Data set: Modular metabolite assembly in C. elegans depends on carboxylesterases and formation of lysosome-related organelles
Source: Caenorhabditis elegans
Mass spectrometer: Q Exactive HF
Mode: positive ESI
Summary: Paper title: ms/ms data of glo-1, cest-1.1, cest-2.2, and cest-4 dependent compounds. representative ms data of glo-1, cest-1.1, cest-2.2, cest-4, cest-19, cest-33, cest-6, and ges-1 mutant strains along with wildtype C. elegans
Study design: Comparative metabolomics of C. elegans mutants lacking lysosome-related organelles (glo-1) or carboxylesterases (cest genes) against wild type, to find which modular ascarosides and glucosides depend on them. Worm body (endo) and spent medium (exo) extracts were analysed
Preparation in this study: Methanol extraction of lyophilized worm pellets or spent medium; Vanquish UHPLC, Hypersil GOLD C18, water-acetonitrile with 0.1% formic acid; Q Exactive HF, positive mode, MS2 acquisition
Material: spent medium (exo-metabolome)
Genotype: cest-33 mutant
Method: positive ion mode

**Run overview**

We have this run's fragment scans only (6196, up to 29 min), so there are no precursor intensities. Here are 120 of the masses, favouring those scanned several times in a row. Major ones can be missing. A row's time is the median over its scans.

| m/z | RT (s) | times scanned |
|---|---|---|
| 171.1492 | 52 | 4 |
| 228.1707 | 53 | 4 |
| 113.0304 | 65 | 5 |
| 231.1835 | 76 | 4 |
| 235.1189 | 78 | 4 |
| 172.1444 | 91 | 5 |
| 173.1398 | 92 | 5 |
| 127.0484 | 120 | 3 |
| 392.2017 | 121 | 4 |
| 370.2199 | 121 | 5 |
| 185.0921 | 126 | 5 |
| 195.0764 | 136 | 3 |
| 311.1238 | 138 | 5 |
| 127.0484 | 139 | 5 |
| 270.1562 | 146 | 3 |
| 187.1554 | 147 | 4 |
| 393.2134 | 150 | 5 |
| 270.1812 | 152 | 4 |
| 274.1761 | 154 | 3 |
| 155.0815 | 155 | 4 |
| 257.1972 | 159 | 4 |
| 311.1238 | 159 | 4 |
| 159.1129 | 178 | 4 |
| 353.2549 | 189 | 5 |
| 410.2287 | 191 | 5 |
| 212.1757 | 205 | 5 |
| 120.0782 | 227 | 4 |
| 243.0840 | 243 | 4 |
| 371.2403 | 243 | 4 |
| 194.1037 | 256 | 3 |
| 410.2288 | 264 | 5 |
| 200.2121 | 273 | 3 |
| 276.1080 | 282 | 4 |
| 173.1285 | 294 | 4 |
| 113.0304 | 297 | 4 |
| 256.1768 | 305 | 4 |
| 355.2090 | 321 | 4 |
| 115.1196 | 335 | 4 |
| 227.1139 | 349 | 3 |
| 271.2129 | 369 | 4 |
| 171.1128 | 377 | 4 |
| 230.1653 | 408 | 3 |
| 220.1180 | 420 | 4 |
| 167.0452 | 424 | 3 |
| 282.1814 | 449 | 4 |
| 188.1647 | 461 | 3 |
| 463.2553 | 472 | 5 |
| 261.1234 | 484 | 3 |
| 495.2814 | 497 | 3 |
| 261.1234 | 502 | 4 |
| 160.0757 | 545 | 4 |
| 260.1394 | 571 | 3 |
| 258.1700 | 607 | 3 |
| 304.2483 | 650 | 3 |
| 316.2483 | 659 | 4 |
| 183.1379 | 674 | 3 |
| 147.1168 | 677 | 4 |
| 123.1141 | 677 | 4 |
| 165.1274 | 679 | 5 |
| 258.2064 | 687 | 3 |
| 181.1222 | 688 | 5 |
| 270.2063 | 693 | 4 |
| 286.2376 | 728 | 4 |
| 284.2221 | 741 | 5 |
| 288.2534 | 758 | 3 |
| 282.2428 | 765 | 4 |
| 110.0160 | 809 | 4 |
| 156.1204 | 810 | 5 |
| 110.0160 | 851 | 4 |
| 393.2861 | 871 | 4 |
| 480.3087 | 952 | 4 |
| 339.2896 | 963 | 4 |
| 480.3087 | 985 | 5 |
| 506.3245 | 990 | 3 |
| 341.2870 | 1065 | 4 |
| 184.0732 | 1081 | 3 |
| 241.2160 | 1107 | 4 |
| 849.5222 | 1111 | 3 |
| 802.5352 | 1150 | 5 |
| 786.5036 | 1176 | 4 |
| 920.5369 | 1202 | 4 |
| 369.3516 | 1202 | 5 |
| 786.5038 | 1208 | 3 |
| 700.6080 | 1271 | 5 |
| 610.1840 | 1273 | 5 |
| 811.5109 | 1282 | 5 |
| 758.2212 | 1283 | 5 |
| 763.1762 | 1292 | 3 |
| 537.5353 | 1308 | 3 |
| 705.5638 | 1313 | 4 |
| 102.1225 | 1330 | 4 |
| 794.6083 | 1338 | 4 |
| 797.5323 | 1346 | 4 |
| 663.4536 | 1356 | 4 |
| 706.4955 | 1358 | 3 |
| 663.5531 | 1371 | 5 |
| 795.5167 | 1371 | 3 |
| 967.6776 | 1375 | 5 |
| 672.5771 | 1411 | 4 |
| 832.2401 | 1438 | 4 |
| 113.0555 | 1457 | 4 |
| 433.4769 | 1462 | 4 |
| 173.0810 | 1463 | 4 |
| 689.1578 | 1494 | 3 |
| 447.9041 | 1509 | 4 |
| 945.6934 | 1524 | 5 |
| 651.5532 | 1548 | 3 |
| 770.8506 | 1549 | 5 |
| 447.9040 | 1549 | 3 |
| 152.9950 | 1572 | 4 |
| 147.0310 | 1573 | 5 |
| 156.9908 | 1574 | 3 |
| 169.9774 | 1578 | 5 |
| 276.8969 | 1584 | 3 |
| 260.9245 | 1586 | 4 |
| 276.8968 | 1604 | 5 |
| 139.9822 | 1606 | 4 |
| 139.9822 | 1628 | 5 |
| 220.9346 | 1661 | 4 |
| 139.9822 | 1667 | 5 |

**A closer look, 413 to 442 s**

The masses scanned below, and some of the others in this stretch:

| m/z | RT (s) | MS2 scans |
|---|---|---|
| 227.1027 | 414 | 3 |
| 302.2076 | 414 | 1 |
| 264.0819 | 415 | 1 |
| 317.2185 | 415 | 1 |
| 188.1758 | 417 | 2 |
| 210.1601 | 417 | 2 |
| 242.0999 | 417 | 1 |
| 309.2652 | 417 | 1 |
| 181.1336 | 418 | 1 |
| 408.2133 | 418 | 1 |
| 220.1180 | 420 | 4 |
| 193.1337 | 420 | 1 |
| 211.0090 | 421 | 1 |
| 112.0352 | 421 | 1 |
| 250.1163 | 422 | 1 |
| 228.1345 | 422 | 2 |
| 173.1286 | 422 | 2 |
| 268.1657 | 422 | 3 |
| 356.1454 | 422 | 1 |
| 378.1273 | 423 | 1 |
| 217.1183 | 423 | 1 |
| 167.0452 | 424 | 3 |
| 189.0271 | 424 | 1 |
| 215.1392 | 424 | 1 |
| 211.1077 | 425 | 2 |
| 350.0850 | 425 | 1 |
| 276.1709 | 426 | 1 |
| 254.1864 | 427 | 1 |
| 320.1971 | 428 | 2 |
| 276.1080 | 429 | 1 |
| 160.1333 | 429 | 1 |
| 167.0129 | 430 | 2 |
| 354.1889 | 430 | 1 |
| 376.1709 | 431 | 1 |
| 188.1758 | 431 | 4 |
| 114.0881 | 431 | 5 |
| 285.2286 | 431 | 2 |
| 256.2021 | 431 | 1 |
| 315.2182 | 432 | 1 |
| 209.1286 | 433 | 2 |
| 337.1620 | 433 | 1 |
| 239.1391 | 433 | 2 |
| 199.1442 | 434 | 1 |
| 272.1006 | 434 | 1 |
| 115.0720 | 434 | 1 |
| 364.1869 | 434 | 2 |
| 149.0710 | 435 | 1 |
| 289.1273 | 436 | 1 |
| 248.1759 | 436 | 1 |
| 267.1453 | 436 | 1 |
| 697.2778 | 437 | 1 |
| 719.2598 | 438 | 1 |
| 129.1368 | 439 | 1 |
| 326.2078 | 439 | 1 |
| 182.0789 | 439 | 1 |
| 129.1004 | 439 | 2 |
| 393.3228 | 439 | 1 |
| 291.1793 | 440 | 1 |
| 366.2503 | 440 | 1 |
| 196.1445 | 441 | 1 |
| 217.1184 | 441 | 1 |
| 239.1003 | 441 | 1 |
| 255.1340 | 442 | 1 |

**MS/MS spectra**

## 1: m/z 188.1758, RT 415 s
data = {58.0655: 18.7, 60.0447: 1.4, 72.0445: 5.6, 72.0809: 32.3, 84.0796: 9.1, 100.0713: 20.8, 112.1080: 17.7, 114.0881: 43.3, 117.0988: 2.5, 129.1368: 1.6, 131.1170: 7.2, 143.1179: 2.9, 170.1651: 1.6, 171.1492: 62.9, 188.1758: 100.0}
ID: N8-Acetylspermidine, CC(=O)NCCCCNCCCN; C9H21N3O, [M+H]+. No standard was run. (p = 0.96). Class: Carboximidic acids and derivatives.
Fragment ions: m/z 58.0655 C3H8N+ (loss of C6H14N2O) | m/z 72.0445 C3H6NO+ (loss of C6H16N2) | m/z 72.0809 C4H10N+ (loss of C5H12N2O) | m/z 84.0796 C5H10N+ (loss of C4H12N2O) | m/z 131.1170 C6H15N2O+ (loss of C3H7N) | m/z 143.1179 C7H15N2O+ (loss of C2H7N) | m/z 171.1492 C9H19N2O+ (loss of NH3) | m/z 188.1758 C9H22N3O+ precursor
Ranked candidates for C9H21N3O [M+H]+: N8-Acetylspermidine, CC(=O)NCCCCNCCCN (0.96) | other (0.04)

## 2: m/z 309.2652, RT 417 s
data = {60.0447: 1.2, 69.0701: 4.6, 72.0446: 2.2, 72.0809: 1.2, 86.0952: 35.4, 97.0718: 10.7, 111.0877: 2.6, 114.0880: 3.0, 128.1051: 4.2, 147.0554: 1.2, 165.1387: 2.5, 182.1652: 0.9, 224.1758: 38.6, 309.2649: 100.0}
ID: Low-mass fragments fit 72.0446 C3H6NO+, 69.0701 C5H9+. No confident formula. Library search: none.

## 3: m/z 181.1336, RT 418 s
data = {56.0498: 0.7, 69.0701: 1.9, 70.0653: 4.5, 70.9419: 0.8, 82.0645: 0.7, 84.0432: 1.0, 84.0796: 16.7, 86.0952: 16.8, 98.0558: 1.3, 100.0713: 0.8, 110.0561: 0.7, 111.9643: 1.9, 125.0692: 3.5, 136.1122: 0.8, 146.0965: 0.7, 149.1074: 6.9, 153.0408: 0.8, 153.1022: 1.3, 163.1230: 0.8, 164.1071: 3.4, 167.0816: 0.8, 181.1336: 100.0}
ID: The ion is C10H17N2O+. (p = 0.97).
Fragment ions: m/z 56.0498 C3H6N+ (loss of C7H11NO) | m/z 69.0701 C5H9+ (loss of C5H8N2O) | m/z 70.0653 C4H8N+ (loss of C6H9NO) | m/z 82.0645 C5H8N+ (loss of C5H9NO) | m/z 84.0432 C4H6NO+ (loss of C6H11N) | m/z 84.0796 C5H10N+ (loss of C5H7NO) | m/z 86.0952 C5H12N+ (loss of C5H5NO) | m/z 136.1122 C9H14N+ (loss of CH3NO) | m/z 146.0965 C10H12N+ (loss of H2O + NH3) | m/z 149.1074 C9H13N2+ (loss of CH4O) | m/z 153.1022 C8H13N2O+ (loss of C2H4) | m/z 163.1230 C10H15N2+ (loss of H2O) | m/z 164.1071 C10H14NO+ (loss of NH3) | m/z 181.1336 C10H17N2O+ precursor

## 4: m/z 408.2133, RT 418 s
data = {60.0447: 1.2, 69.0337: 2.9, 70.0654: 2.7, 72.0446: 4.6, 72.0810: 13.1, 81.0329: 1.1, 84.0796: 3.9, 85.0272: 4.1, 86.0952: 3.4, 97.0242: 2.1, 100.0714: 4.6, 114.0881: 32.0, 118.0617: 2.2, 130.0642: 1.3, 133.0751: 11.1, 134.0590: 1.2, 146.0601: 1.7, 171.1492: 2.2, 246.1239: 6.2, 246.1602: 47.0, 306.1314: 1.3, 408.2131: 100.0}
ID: Mass differences fit C6H10O5 to 246.1602. Low-mass fragments fit 133.0751 C8H9N2+, 72.0810 C4H10N+, 72.0446 C3H6NO+, 70.0654 C4H8N+, 69.0337 C4H5O+. No confident formula. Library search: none.

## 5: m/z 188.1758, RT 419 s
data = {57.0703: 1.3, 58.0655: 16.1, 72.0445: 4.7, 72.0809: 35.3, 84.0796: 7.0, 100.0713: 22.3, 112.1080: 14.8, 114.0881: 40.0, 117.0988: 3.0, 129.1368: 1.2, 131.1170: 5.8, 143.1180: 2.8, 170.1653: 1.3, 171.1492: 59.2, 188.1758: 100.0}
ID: N8-Acetylspermidine, CC(=O)NCCCCNCCCN; C9H21N3O, [M+H]+. No standard was run. (p = 0.96). Class: Carboximidic acids and derivatives.
Fragment ions: m/z 58.0655 C3H8N+ (loss of C6H14N2O) | m/z 72.0445 C3H6NO+ (loss of C6H16N2) | m/z 72.0809 C4H10N+ (loss of C5H12N2O) | m/z 84.0796 C5H10N+ (loss of C4H12N2O) | m/z 131.1170 C6H15N2O+ (loss of C3H7N) | m/z 143.1180 C7H15N2O+ (loss of C2H7N) | m/z 171.1492 C9H19N2O+ (loss of NH3) | m/z 188.1758 C9H22N3O+ precursor
Ranked candidates for C9H21N3O [M+H]+: N8-Acetylspermidine, CC(=O)NCCCCNCCCN (0.96) | other (0.04)

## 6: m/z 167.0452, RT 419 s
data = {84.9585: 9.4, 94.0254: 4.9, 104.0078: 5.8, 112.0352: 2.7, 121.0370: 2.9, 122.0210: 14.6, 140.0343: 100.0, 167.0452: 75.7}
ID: Ion C7H7N2O3+, likely [M+H]+ of C7H6N2O3; structure open. (p = 0.97). Class: Pyridines and derivatives.
Fragment ions: m/z 140.0343 C6H6NO3+ (loss of HCN) | m/z 167.0452 C7H7N2O3+ precursor
Ranked candidates for C7H6N2O3 [M+H]+: 6-carbamoylpyridine-2-carboxylic acid, NC(=O)c1cccc(C(=O)O)n1 (0.12) | 2-carbamoylpyridine-4-carboxylic acid, NC(=O)c1cc(C(=O)O)ccn1 (0.08) | other (0.80)

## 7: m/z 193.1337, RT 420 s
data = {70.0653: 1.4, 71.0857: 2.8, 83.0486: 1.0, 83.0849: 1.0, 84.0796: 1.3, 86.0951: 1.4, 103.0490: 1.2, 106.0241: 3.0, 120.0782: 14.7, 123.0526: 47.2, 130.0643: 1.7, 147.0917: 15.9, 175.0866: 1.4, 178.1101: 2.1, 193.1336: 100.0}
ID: Ion formula probably C11H17N2O+.

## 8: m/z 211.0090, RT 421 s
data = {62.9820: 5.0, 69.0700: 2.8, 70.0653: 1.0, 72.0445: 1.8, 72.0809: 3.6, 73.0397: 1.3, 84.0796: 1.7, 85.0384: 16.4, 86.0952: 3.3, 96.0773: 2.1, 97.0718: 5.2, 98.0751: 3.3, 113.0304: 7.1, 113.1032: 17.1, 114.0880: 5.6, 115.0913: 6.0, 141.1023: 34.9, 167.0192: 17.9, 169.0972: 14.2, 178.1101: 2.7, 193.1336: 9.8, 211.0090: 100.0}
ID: Comes out with scan 6, and the two masses fit one molecule, C7H6N2O3, as [M+H]+ there and [M+2Na-H]+ here. Without that clue: Mass differences fit CO2 to 167.0192. No confident formula. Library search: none.

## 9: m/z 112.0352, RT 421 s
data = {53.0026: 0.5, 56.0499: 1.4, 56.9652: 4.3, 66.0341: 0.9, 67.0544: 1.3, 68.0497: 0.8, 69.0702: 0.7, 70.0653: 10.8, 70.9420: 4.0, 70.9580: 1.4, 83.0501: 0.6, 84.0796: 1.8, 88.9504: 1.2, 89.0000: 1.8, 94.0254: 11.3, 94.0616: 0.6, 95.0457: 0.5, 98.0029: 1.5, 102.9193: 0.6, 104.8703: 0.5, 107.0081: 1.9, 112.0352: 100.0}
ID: Mass differences fit H2O to 94.0254. Low-mass fragments fit 67.0544 C5H7+. No confident formula. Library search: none.

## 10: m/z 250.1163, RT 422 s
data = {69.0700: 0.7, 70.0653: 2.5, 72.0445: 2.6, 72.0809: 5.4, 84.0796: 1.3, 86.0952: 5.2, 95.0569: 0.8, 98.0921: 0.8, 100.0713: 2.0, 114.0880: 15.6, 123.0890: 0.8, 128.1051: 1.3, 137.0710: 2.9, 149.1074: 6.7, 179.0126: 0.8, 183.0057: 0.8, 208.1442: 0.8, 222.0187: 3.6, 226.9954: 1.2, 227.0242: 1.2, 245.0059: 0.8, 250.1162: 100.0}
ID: Ion C10H17N3NaO3+, likely [M+Na]+ of C10H17N3O3; structure open. (p = 0.84). Class: Carboxylic acids and derivatives. Another ion of the same compound would help confirm this.
Fragment ions: m/z 69.0700 C5H9+ (loss of C5H8N3NaO3) | m/z 70.0653 C4H8N+ (loss of C6H9N2NaO3) | m/z 72.0445 C3H6NO+ (loss of C7H11N2NaO2) | m/z 72.0809 C4H10N+ (loss of C6H7N2NaO3) | m/z 84.0796 C5H10N+ (loss of C5H7N2NaO3) | m/z 86.0952 C5H12N+ (loss of C5H5N2NaO3) | m/z 95.0569 C3H8N2Na+ (loss of C7H9NO3) | m/z 123.0890 C5H12N2Na+ (loss of C5H5NO3) | m/z 137.0710 C7H9N2O+ (loss of C3H8NNaO2) | m/z 149.1074 C9H13N2+ (loss of CH4NNaO3) | m/z 250.1162 C10H17N3NaO3+ precursor

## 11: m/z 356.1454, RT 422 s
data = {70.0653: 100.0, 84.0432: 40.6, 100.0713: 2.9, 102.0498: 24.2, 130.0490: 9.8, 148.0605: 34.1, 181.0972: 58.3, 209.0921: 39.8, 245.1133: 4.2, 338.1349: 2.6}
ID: Ion C15H22N3O7+, likely [M+H]+ of C15H21N3O7; structure open. (p = 0.93). Class: Polypeptides.
Fragment ions: m/z 70.0653 C4H8N+ | m/z 84.0432 C4H6NO+ | m/z 130.0490 C5H8NO3+ | m/z 148.0605 C5H10NO4+ | m/z 181.0972 C9H13N2O2+ (loss of C6H9NO5) | m/z 209.0921 C10H13N2O3+ (loss of C5H9NO4)
Ranked candidates: O=C(O)CCC(NC(=O)C1CCCN1C(=O)C1CCC(=O)N1)C(=O)O as [M+H]+ (in silico) (0.18) | Glu-Pro-Glu, NC(CCC(=O)O)C(=O)N1CCCC1C(=O)NC(CCC(=O)O)C(=O)O as [M+H-H2O]+ (0.04) | other (0.78)

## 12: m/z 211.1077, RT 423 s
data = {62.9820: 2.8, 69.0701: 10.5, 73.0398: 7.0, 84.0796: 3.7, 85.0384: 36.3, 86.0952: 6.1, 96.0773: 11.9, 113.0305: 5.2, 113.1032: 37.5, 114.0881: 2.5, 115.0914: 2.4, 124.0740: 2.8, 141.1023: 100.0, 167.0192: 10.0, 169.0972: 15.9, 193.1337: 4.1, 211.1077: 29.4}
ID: The ion is C10H15N2O3+. Another ion of the same compound would help confirm this. (p = 0.98).
Fragment ions: m/z 69.0701 C5H9+ (loss of C5H6N2O3) | m/z 73.0398 C2H5N2O+ (loss of C8H10O2) | m/z 85.0384 C3H5N2O+ (loss of C7H10O2) | m/z 86.0952 C5H12N+ (loss of C5H3NO3) | m/z 141.1023 C7H13N2O+ (loss of C3H2O2) | m/z 169.0972 C8H13N2O2+ (loss of C2H2O) | m/z 211.1077 C10H15N2O3+ precursor

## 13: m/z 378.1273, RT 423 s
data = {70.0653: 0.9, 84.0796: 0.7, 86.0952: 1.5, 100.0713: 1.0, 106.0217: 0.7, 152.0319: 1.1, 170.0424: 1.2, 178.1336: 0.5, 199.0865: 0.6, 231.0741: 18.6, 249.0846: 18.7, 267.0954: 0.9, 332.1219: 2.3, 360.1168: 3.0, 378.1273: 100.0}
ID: Appears at about the same time as scan 11, and together they fit one molecule, C15H21N3O7, as [M+H]+ there and [M+Na]+ here. The ion is then C15H21N3NaO7+.
Fragment ions: m/z 70.0653 C4H8N+ | m/z 86.0952 C5H12N+ | m/z 152.0319 C5H7NNaO3+ | m/z 170.0424 C5H9NNaO4+ | m/z 231.0741 C10H12N2NaO3+ (loss of C5H9NO4) | m/z 249.0846 C10H14N2NaO4+ (loss of C5H7NO3) | m/z 378.1273 C15H21N3NaO7+ precursor
Ranked candidates for C15H21N3O7 [M+Na]+: O=C(O)CCC(NC(=O)CCC1NC(=O)C2CCCN2C1=O)C(=O)O (in silico) (0.07) | O=C(O)CCC(NC(=O)C1CCCN1C(=O)C1CCC(=O)N1)C(=O)O (in silico) (0.04) | other (0.89)

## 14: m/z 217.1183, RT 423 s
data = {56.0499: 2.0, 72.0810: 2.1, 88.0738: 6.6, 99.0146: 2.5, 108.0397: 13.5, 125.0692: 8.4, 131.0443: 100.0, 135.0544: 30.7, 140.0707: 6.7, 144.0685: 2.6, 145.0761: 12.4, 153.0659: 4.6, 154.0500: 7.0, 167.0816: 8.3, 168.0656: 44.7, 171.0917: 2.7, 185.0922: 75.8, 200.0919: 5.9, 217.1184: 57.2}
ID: The ion is C9H17N2O4+. (p = 0.98).
Fragment ions: m/z 131.0443 C4H7N2O3+ (loss of C5H10O) | m/z 135.0544 C7H7N2O+ | m/z 140.0707 C7H10NO2+ (loss of C2H7NO2) | m/z 145.0761 C9H9N2+ | m/z 153.0659 C7H9N2O2+ | m/z 154.0500 C7H8NO3+ | m/z 167.0816 C8H11N2O2+ | m/z 168.0656 C8H10NO3+ | m/z 185.0922 C8H13N2O3+ (loss of CH4O) | m/z 200.0919 C9H14NO4+ (loss of NH3) | m/z 217.1184 C9H17N2O4+ precursor

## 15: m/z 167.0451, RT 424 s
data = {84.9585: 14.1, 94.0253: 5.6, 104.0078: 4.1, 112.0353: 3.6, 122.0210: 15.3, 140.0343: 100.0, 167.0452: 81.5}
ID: Ion C7H7N2O3+, likely [M+H]+ of C7H6N2O3; structure open. (p = 0.98). Class: Pyridines and derivatives.
Fragment ions: m/z 140.0343 C6H6NO3+ (loss of HCN) | m/z 167.0452 C7H7N2O3+ precursor
Ranked candidates for C7H6N2O3 [M+H]+: 6-carbamoylpyridine-2-carboxylic acid, NC(=O)c1cccc(C(=O)O)n1 (0.12) | 2-carbamoylpyridine-4-carboxylic acid, NC(=O)c1cc(C(=O)O)ccn1 (0.08) | other (0.80)

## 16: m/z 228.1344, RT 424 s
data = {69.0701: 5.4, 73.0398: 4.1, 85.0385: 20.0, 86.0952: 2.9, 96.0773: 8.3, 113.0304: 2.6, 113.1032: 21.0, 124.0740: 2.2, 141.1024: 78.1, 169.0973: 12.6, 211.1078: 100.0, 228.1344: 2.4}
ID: Elutes with scan 10, and together they fit one molecule, C10H17N3O3, as [M+Na]+ there and [M+H]+ here. The ion is then C10H18N3O3+.
Fragment ions: m/z 69.0701 C5H9+ (loss of C5H9N3O3) | m/z 73.0398 C2H5N2O+ (loss of C8H13NO2) | m/z 85.0385 C3H5N2O+ (loss of C7H13NO2) | m/z 141.1024 C7H13N2O+ (loss of C3H5NO2) | m/z 169.0973 C8H13N2O2+ (loss of C2H5NO) | m/z 211.1078 C10H15N2O3+ (loss of NH3) | m/z 228.1344 C10H18N3O3+ precursor
Ranked candidates for C10H17N3O3 [M+H]+: Cordycedipeptide A, CCC(C)C1NC(=O)C(CC(N)=O)NC1=O (0.36) | CC(C)CC1NC(=O)C(CC(N)=O)NC1=O (0.20) | other (0.44)

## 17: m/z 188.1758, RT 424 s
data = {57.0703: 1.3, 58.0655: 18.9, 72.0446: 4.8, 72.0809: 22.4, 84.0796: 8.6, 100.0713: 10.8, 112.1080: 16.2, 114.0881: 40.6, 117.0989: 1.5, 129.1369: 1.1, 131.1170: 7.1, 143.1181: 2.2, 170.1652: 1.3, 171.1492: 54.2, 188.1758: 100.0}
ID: N8-Acetylspermidine, CC(=O)NCCCCNCCCN; C9H21N3O, [M+H]+. No standard was run. (p = 0.96). Class: Carboximidic acids and derivatives.
Fragment ions: m/z 58.0655 C3H8N+ (loss of C6H14N2O) | m/z 72.0446 C3H6NO+ (loss of C6H16N2) | m/z 72.0809 C4H10N+ (loss of C5H12N2O) | m/z 84.0796 C5H10N+ (loss of C4H12N2O) | m/z 131.1170 C6H15N2O+ (loss of C3H7N) | m/z 171.1492 C9H19N2O+ (loss of NH3) | m/z 188.1758 C9H22N3O+ precursor
Ranked candidates for C9H21N3O [M+H]+: N8-Acetylspermidine, CC(=O)NCCCCNCCCN (0.96) | other (0.04)

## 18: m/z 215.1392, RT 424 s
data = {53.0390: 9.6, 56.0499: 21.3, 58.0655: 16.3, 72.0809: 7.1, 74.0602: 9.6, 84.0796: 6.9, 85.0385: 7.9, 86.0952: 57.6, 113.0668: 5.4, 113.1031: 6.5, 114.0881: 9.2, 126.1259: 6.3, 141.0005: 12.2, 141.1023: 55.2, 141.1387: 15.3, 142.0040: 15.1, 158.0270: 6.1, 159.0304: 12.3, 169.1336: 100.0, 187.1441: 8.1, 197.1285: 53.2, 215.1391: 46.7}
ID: Ion C10H19N2O3+, likely [M+H]+ of C10H18N2O3; structure open. (p = 0.96).
Fragment ions: m/z 53.0390 C4H5+ (loss of C6H14N2O3) | m/z 56.0499 C3H6N+ (loss of C7H13NO3) | m/z 58.0655 C3H8N+ (loss of C7H11NO3) | m/z 72.0809 C4H10N+ (loss of C6H9NO3) | m/z 74.0602 C3H8NO+ (loss of C7H11NO2) | m/z 84.0796 C5H10N+ (loss of C5H9NO3) | m/z 85.0385 C3H5N2O+ (loss of C7H14O2) | m/z 86.0952 C5H12N+ (loss of C5H7NO3) | m/z 141.1023 C7H13N2O+ (loss of C3H6O2) | m/z 141.1387 C8H17N2+ (loss of C2H2O3) | m/z 169.1336 C9H17N2O+ (loss of CH2O2) | m/z 187.1441 C9H19N2O2+ (loss of CO) | m/z 197.1285 C10H17N2O2+ (loss of H2O) | m/z 215.1391 C10H19N2O3+ precursor
Ranked candidates for C10H18N2O3 [M+H]+: CC(C)CC1NC(=O)C(C(C)O)NC1=O (0.23) | 3-butan-2-yl-6-(1-hydroxyethyl)piperazine-2,5-dione, CCC(C)C1NC(=O)C(C(C)O)NC1=O (in silico) (0.10) | CC(C)CC1NC(C(C)C(=O)O)NC1=O (0.03) | other (0.64)

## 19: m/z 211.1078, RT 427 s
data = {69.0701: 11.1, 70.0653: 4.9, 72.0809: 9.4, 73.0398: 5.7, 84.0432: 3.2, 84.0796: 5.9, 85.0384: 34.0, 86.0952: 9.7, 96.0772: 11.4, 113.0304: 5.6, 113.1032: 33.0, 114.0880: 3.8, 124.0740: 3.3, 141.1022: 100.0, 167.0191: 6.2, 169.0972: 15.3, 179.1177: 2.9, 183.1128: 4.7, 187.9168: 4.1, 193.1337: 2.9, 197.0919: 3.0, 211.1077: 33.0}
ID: The ion is C10H15N2O3+. Another ion of the same compound would help confirm this. (p = 0.98).
Fragment ions: m/z 69.0701 C5H9+ (loss of C5H6N2O3) | m/z 70.0653 C4H8N+ (loss of C6H7NO3) | m/z 72.0809 C4H10N+ (loss of C6H5NO3) | m/z 73.0398 C2H5N2O+ (loss of C8H10O2) | m/z 84.0796 C5H10N+ (loss of C5H5NO3) | m/z 85.0384 C3H5N2O+ (loss of C7H10O2) | m/z 86.0952 C5H12N+ (loss of C5H3NO3) | m/z 141.1022 C7H13N2O+ (loss of C3H2O2) | m/z 169.0972 C8H13N2O2+ (loss of C2H2O) | m/z 183.1128 C9H15N2O2+ (loss of CO) | m/z 211.1077 C10H15N2O3+ precursor

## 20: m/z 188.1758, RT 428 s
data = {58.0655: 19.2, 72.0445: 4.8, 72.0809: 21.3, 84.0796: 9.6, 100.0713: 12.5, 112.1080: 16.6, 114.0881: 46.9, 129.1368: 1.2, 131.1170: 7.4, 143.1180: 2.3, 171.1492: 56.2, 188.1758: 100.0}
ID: N8-Acetylspermidine, CC(=O)NCCCCNCCCN; C9H21N3O, [M+H]+. No standard was run. (p = 0.96). Class: Carboximidic acids and derivatives.
Fragment ions: m/z 58.0655 C3H8N+ (loss of C6H14N2O) | m/z 72.0445 C3H6NO+ (loss of C6H16N2) | m/z 72.0809 C4H10N+ (loss of C5H12N2O) | m/z 84.0796 C5H10N+ (loss of C4H12N2O) | m/z 131.1170 C6H15N2O+ (loss of C3H7N) | m/z 143.1180 C7H15N2O+ (loss of C2H7N) | m/z 171.1492 C9H19N2O+ (loss of NH3) | m/z 188.1758 C9H22N3O+ precursor
Ranked candidates for C9H21N3O [M+H]+: N8-Acetylspermidine, CC(=O)NCCCCNCCCN (0.96) | other (0.04)

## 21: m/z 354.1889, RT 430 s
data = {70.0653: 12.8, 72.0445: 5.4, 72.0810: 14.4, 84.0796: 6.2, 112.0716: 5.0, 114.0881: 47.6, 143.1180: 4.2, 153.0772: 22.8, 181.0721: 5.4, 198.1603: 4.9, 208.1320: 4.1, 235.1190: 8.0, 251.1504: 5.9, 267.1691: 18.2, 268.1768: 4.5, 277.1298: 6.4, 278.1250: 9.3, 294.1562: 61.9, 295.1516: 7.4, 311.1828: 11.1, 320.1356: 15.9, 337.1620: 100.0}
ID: Mass differences fit NH3 to 337.1620, HNCO to 311.1828. Low-mass fragments fit 72.0810 C4H10N+, 72.0445 C3H6NO+, 70.0653 C4H8N+. No confident formula. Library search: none.

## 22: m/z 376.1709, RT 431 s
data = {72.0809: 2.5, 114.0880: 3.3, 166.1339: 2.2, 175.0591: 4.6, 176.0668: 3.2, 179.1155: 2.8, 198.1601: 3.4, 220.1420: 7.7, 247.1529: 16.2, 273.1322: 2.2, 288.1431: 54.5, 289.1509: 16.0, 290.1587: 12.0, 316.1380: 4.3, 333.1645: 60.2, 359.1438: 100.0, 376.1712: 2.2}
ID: Mass differences fit NH3 to 359.1438, HNCO to 333.1645. Ranked ion formulas (unconfirmed): C15H26N3O8+ 0.80. Under C15H26N3O8+: fragments: 359.1438 C15H23N2O8+, 333.1645 C14H25N2O7+, 316.1380 C14H22NO7+, 290.1587 C13H24NO6+, 288.1431 C13H22NO6+, 247.1529 C12H23O5+, 175.0591 C7H11O5+. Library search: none.

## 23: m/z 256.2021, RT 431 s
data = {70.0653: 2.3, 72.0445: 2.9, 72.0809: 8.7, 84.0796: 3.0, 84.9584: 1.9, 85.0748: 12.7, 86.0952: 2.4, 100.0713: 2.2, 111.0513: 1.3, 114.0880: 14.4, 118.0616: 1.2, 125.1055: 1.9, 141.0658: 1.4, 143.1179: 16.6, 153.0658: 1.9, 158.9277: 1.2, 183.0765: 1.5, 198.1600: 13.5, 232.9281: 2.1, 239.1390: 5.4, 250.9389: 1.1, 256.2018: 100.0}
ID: Low-mass fragments fit 141.0658 C6H9N2O2+, 72.0809 C4H10N+, 72.0445 C3H6NO+, 70.0653 C4H8N+. No confident formula. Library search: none.

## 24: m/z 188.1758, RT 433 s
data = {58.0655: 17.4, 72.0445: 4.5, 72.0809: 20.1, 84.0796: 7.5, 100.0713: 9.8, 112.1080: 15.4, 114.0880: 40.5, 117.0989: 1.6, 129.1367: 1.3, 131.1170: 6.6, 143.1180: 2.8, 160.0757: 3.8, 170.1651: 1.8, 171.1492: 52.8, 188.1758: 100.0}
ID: N8-Acetylspermidine, CC(=O)NCCCCNCCCN; C9H21N3O, [M+H]+. No standard was run. (p = 0.96). Class: Carboximidic acids and derivatives.
Fragment ions: m/z 58.0655 C3H8N+ (loss of C6H14N2O) | m/z 72.0445 C3H6NO+ (loss of C6H16N2) | m/z 72.0809 C4H10N+ (loss of C5H12N2O) | m/z 84.0796 C5H10N+ (loss of C4H12N2O) | m/z 131.1170 C6H15N2O+ (loss of C3H7N) | m/z 143.1180 C7H15N2O+ (loss of C2H7N) | m/z 171.1492 C9H19N2O+ (loss of NH3) | m/z 188.1758 C9H22N3O+ precursor
Ranked candidates for C9H21N3O [M+H]+: N8-Acetylspermidine, CC(=O)NCCCCNCCCN (0.96) | other (0.04)

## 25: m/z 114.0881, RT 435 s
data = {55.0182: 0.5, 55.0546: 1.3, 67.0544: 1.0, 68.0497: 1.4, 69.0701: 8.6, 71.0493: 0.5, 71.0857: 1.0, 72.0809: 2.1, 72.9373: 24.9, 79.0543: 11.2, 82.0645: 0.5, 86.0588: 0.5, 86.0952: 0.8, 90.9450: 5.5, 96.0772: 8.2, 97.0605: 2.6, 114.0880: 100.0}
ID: Mass differences fit NH3 to 97.0605, H2O to 96.0772. No confident formula. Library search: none.

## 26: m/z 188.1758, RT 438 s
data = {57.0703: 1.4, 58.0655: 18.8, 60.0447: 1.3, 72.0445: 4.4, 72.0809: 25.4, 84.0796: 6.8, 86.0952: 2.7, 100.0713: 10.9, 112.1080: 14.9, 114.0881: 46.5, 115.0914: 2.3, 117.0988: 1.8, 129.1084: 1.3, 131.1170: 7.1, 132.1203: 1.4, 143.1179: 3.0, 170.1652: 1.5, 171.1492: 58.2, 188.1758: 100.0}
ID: N8-Acetylspermidine, CC(=O)NCCCCNCCCN; C9H21N3O, [M+H]+. No standard was run. (p = 0.96). Class: Carboximidic acids and derivatives.
Fragment ions: m/z 58.0655 C3H8N+ (loss of C6H14N2O) | m/z 72.0445 C3H6NO+ (loss of C6H16N2) | m/z 72.0809 C4H10N+ (loss of C5H12N2O) | m/z 84.0796 C5H10N+ (loss of C4H12N2O) | m/z 86.0952 C5H12N+ (loss of C4H10N2O) | m/z 131.1170 C6H15N2O+ (loss of C3H7N) | m/z 143.1179 C7H15N2O+ (loss of C2H7N) | m/z 171.1492 C9H19N2O+ (loss of NH3) | m/z 188.1758 C9H22N3O+ precursor
Ranked candidates for C9H21N3O [M+H]+: N8-Acetylspermidine, CC(=O)NCCCCNCCCN (0.96) | other (0.04)

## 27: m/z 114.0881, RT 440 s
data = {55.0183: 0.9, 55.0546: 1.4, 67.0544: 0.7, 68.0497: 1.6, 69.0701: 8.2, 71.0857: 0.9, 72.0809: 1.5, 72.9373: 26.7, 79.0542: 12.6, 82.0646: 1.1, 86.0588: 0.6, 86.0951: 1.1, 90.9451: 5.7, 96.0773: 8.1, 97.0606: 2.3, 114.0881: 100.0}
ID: Mass differences fit H2O to 96.0773. No confident formula. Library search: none.

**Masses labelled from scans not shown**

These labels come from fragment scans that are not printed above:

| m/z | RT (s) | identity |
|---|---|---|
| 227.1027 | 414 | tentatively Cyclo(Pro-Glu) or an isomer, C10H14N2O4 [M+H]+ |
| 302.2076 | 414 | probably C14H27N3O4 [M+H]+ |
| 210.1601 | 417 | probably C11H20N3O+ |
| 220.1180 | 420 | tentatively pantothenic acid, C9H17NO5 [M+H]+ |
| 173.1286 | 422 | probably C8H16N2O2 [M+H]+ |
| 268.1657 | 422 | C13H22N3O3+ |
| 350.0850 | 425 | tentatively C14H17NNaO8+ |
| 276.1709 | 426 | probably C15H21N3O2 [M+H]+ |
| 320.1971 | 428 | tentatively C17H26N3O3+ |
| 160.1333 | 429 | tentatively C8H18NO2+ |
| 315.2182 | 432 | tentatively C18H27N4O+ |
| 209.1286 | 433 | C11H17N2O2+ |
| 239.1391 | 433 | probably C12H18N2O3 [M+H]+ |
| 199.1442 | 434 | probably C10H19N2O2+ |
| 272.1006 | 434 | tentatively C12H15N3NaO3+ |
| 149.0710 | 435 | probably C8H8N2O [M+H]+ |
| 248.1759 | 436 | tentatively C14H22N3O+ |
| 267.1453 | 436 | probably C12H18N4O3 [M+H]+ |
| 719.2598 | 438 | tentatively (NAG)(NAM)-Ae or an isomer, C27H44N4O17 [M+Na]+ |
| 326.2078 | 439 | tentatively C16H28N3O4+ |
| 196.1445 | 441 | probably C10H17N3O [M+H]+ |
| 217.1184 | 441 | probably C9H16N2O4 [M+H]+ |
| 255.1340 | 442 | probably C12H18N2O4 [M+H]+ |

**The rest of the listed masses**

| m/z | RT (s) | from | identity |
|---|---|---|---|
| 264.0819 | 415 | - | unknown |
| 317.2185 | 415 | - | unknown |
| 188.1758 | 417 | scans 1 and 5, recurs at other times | N8-Acetylspermidine, C9H21N3O [M+H]+ (perhaps background, or a peak's tail) |
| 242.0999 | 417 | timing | probably [M+Na]+ of the molecule that gives 220.1180 (tentatively pantothenic acid) |
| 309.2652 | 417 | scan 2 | unknown |
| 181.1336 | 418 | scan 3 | C10H17N2O+ |
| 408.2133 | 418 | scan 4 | unknown |
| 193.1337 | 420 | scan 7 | tentatively C11H17N2O+ |
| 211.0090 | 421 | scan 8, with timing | probably [M+2Na-H]+ of the molecule that gives 167.0452 (C7H6N2O3) |
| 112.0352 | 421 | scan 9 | unknown |
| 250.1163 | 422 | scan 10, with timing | probably [M+Na]+ of the molecule that gives 228.1345 (C10H17N3O3) |
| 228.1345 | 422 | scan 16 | probably C10H17N3O3 [M+H]+ |
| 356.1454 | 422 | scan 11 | probably C15H21N3O7 [M+H]+ |
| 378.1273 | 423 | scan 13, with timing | probably [M+Na]+ of the molecule that gives 356.1454 (C15H21N3O7) |
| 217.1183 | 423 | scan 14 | C9H17N2O4+ |
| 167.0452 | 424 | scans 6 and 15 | probably C7H6N2O3 [M+H]+ |
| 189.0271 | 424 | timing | probably [M+Na]+ of the molecule that gives 167.0452 (C7H6N2O3) |
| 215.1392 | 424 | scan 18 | probably C10H18N2O3 [M+H]+ |
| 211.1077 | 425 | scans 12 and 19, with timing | probably [M+H-NH3]+ of the molecule that gives 228.1345 (C10H17N3O3) |
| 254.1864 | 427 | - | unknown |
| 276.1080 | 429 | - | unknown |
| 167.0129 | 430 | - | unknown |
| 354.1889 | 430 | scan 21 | unknown |
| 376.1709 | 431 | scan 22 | unknown |
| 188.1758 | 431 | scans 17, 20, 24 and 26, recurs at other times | N8-Acetylspermidine, C9H21N3O [M+H]+ (perhaps background, or a peak's tail) |
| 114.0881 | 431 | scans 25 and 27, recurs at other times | unknown (perhaps background, or a peak's tail) |
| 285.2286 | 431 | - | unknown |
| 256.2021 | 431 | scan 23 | unknown |
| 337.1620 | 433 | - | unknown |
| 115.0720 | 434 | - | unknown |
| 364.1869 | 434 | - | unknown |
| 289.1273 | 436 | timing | probably [M+Na]+ of the molecule that gives 267.1453 (C12H18N4O3) |
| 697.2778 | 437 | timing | probably [M+H]+ of the molecule that gives 719.2598 (tentatively (NAG)(NAM)-Ae or an isomer) |
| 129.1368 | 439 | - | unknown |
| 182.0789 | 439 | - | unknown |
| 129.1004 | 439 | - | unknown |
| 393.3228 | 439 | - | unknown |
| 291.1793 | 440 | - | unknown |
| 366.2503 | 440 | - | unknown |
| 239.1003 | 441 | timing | probably [M+Na]+ of the molecule that gives 217.1184 (C9H16N2O4) |

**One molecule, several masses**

- At 420 s, 2 masses probably come from one molecule, tentatively pantothenic acid (C9H17NO5): 220.1180 [M+H]+ and 242.0999 [M+Na]+.
- At 422 s, 3 masses probably come from one molecule, C10H17N3O3: 228.1345 [M+H]+, 250.1163 [M+Na]+ and 211.1077 [M+H-NH3]+.
- At 422 s, 2 masses probably come from one molecule, C15H21N3O7: 356.1454 [M+H]+ and 378.1273 [M+Na]+.
- At 424 s, 3 masses probably come from one molecule, C7H6N2O3: 167.0452 [M+H]+, 189.0271 [M+Na]+ and 211.0090 [M+2Na-H]+.
- At 436 s, 2 masses probably come from one molecule, C12H18N4O3: 267.1453 [M+H]+ and 289.1273 [M+Na]+.
- At 438 s, 2 masses probably come from one molecule, tentatively (NAG)(NAM)-Ae or an isomer (C27H44N4O17): 719.2598 [M+Na]+ and 697.2778 [M+H]+.
- At 441 s, 2 masses probably come from one molecule, C9H16N2O4: 217.1184 [M+H]+ and 239.1003 [M+Na]+.